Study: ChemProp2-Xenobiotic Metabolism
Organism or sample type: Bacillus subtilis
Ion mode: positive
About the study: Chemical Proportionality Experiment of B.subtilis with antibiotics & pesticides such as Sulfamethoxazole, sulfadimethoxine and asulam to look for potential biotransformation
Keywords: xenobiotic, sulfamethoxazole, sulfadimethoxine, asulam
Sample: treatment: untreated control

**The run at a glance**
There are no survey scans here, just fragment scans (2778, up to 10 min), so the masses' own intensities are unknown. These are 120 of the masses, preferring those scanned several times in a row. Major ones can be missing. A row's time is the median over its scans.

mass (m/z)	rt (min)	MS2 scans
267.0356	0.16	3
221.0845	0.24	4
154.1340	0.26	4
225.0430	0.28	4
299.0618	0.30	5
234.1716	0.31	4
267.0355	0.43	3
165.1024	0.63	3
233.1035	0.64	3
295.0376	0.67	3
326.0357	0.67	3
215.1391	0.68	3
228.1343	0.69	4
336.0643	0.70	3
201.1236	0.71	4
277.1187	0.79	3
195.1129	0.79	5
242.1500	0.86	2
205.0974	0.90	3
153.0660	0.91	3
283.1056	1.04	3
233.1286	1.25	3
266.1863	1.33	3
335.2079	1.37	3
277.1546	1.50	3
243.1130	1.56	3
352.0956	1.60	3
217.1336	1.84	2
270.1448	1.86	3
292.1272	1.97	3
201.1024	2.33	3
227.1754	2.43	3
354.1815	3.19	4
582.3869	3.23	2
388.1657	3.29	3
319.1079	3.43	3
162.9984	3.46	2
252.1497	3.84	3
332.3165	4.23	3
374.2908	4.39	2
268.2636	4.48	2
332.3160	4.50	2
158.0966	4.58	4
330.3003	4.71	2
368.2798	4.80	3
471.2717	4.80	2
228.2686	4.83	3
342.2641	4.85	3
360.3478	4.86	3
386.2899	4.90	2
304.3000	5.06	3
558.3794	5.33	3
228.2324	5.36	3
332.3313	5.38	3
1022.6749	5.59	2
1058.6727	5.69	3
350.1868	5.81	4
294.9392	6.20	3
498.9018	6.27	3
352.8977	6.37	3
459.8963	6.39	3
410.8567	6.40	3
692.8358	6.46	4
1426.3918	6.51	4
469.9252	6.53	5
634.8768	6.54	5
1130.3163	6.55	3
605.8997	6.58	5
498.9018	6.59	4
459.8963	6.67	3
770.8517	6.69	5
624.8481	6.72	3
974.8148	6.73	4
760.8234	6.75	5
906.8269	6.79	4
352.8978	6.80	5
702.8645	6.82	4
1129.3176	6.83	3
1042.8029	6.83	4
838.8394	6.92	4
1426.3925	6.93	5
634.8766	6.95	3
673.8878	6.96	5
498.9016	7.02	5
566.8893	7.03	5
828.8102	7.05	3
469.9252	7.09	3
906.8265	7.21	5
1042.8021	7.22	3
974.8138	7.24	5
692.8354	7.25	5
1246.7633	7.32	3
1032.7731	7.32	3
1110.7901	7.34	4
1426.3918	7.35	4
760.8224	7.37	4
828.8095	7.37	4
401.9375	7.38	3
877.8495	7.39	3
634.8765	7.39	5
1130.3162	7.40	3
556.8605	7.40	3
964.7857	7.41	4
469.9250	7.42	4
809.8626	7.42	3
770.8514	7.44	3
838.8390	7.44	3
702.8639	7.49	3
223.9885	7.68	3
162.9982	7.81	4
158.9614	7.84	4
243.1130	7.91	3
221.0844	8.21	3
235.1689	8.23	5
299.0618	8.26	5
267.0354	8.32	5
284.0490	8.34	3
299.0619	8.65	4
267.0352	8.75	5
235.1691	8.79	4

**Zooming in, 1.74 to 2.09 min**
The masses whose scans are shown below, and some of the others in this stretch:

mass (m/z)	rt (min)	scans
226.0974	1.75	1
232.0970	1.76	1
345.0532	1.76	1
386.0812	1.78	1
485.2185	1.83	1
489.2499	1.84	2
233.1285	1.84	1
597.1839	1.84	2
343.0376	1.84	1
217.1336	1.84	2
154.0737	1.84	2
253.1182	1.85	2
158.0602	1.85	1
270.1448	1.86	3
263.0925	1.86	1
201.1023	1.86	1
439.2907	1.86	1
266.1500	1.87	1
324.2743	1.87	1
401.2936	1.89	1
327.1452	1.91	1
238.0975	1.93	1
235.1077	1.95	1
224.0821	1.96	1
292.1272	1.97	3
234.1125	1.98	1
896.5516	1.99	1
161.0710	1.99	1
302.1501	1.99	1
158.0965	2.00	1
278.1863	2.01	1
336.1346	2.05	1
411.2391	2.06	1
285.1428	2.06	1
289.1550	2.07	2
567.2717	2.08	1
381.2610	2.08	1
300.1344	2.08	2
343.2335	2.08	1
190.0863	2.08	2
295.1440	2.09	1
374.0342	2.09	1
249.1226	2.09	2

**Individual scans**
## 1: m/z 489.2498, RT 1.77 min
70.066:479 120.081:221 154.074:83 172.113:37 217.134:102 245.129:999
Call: Ion formula C28H33N4O4+; adduct and structure open. Likely class: Carboxylic acids and derivatives.

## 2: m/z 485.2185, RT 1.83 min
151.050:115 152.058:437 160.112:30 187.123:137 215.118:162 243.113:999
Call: Ion formula C28H29N4O4+; adduct and structure open.

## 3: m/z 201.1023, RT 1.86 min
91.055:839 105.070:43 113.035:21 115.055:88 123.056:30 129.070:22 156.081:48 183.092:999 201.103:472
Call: C12H13N2O+; most likely C12H12N2O as [M+H]+. No structure assigned.
Candidates for C12H12N2O [M+H]+, with the chance of each: 1-(1H-imidazol-5-yl)-3-phenylpropan-1-one, O=C(CCc1ccccc1)c1cnc[nH]1: 0.18 | something else: 0.82

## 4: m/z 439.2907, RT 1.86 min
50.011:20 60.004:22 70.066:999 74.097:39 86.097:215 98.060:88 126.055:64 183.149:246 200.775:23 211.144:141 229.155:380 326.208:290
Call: C22H39N4O5+; most likely C22H38N4O5 as [M+H]+. No structure assigned. Likely class: Polypeptides.
Candidates for C22H38N4O5 [M+H]+, with the chance of each: CC(C)CC(N)C(=O)N1CCCC1C(=O)N1CCCC1C(=O)NC(CC(C)C)C(=O)O: 0.04 | CCC(C)C(NC(=O)C1CCCN1C(=O)C1CCCN1C(=O)C(N)CC(C)C)C(=O)O (in silico): 0.04 | CCC(C)C(N)C(=O)N1CCCC1C(=O)N1CCCC1C(=O)NC(C(=O)O)C(C)CC (in silico): 0.03 | CCC(C)C(N)C(=O)N1CCCC1C(=O)N1CCCC1C(=O)NC(CC(C)C)C(=O)O (in silico): 0.03 | something else: 0.86

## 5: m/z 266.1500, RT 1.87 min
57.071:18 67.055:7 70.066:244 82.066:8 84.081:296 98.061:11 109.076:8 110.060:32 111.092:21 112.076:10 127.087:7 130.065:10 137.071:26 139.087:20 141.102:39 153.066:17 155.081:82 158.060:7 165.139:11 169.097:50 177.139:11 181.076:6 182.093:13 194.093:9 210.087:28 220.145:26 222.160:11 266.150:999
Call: Ion formula C13H20N3O3+; adduct and structure open.

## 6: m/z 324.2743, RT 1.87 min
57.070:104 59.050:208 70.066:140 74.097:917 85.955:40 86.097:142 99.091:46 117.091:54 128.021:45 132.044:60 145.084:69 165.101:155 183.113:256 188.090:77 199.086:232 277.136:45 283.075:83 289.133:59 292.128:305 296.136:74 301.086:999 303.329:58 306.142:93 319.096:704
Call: Fragments with one fitting formula: 117.091 C6H13O2+, 86.097 C5H12N+, 74.097 C4H12N+, 70.066 C4H8N+.

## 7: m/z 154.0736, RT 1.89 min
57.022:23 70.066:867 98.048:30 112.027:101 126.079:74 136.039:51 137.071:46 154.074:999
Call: Mass differences fit C3H6 to 112.027. Fragments with one fitting formula: 137.071 C7H9N2O+.

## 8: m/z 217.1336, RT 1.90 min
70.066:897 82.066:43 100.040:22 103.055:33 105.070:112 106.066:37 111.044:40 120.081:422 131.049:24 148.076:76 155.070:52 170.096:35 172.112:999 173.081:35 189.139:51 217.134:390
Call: Ion formula C13H17N2O+; adduct and structure open. Possibly formed in the source.

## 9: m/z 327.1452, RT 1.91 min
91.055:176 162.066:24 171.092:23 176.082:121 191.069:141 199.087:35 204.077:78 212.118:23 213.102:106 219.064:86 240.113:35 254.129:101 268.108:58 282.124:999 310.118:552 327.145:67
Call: C17H19N4O3+; most likely C17H18N4O3 as [M+H]+. No structure assigned.

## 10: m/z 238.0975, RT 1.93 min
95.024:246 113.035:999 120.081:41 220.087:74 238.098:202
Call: C14H12N3O+; most likely C14H11N3O as [M+H]+. No structure assigned. Much of the strong signal is not assigned to this ion.

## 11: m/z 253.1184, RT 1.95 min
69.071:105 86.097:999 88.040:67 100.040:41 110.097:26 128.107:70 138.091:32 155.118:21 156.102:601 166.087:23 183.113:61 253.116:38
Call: Ion formula C12H17N2O4+; adduct and structure open. Likely class: Carboxylic acids and derivatives.

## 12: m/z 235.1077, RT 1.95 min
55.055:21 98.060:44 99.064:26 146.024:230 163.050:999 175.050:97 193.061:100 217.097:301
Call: C12H15N2O3+; most likely C12H14N2O3 as [M+H]+. No structure assigned. Likely class: Diazanaphthalenes.
Candidates for C12H14N2O3 [M+H]+, with the chance of each: 3-(3-hydroxy-2-methylpropyl)-1H-quinazoline-2,4-dione, CC(CO)Cn1c(=O)[nH]c2ccccc2c1=O: 0.13 | something else: 0.87

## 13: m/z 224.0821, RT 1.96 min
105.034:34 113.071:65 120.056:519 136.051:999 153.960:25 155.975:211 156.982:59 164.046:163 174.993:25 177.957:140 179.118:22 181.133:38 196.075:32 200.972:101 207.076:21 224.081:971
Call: Best ion formula, uncertain: C13H10N3O+.

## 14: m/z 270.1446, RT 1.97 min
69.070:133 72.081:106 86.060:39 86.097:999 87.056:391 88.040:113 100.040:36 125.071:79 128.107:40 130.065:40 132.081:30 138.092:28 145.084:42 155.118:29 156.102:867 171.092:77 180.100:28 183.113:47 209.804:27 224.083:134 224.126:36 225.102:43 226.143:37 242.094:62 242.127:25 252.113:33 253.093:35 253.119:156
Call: Ion formula C12H20N3O4+; adduct and structure open. Likely class: Carboxylic acids and derivatives.

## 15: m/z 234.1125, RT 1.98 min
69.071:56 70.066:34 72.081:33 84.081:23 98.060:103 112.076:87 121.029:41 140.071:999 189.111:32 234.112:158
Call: C13H16NO3+; most likely C13H15NO3 as [M+H]+. No structure assigned.

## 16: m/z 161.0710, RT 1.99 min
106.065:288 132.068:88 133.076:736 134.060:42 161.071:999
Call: C9H9N2O+; most likely C9H8N2O as [M+H]+. No structure assigned.
Candidates for C9H8N2O [M+H]+, with the chance of each: N-(1H-indol-3-yl)formamide, O=CNc1c[nH]c2ccccc12: 0.20 | 4-(1,3-oxazol-5-yl)aniline, Nc1ccc(-c2cnco2)cc1: 0.04 | something else: 0.76

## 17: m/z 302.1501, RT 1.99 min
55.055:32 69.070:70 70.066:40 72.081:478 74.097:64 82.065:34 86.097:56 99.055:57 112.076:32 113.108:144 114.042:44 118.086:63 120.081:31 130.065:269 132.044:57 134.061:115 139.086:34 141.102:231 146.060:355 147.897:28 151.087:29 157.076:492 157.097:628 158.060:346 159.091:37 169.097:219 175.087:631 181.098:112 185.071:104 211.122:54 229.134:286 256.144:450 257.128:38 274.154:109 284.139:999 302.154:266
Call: [M+H]+ of C16H19N3O3; a weak lead is CC(C)C1NC(=O)C2CC3(O)c4ccccc4NC3N2C1=O or something close to it.

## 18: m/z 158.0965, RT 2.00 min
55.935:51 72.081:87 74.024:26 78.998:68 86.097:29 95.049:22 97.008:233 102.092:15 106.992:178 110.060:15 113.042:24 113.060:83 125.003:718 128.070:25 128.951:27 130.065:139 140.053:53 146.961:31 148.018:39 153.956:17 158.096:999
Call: Mass differences fit C2H4 to 130.065. Fragments with one fitting formula: 130.065 C9H8N+.

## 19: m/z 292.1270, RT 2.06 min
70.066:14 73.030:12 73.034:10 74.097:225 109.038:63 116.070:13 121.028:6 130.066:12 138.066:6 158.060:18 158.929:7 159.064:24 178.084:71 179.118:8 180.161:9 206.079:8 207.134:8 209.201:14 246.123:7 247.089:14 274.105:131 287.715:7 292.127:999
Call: Best ion formula, uncertain: C12H19N3NaO4+.
Candidates for C12H19N3O4 [M+Na]+, with the chance of each: NC(=O)CC(N)C(=O)N1CC2CCCC2C1C(=O)O: 0.19 | something else: 0.81

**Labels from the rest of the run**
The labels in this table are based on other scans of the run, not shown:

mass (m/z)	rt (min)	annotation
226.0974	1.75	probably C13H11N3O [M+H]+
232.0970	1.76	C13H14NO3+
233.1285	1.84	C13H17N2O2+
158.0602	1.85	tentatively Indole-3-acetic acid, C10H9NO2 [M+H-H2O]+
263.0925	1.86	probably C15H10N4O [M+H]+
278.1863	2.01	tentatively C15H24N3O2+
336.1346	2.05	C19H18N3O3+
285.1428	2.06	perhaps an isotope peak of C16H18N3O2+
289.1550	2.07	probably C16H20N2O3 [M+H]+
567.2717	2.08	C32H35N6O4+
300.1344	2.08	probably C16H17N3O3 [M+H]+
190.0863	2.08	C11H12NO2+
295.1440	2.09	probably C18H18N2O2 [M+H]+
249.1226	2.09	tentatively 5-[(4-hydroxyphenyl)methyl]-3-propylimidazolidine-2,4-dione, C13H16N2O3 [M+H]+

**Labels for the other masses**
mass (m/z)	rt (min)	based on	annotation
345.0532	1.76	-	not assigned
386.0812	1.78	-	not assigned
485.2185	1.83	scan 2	C28H29N4O4+
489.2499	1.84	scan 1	C28H33N4O4+
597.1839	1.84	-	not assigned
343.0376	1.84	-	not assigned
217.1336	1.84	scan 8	C13H17N2O+
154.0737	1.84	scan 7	not assigned
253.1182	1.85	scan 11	C12H17N2O4+
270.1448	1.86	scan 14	C12H20N3O4+
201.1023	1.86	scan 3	probably C12H12N2O [M+H]+
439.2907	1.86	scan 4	probably C22H38N4O5 [M+H]+
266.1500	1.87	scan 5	C13H20N3O3+
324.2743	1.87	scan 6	not assigned
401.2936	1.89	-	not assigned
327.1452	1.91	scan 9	probably C17H18N4O3 [M+H]+
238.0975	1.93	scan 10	probably C14H11N3O [M+H]+ (the spectrum may be mixed)
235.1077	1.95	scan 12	probably C12H14N2O3 [M+H]+
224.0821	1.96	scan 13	tentatively C13H10N3O+
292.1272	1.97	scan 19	tentatively C12H19N3NaO4+
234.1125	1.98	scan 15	probably C13H15NO3 [M+H]+
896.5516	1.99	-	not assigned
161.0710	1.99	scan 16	probably C9H8N2O [M+H]+
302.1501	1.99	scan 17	tentatively CC(C)C1NC(=O)C2CC3(O)c4ccccc4NC3N2C1=O or an isomer, C16H19N3O3 [M+H]+
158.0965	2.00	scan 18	not assigned
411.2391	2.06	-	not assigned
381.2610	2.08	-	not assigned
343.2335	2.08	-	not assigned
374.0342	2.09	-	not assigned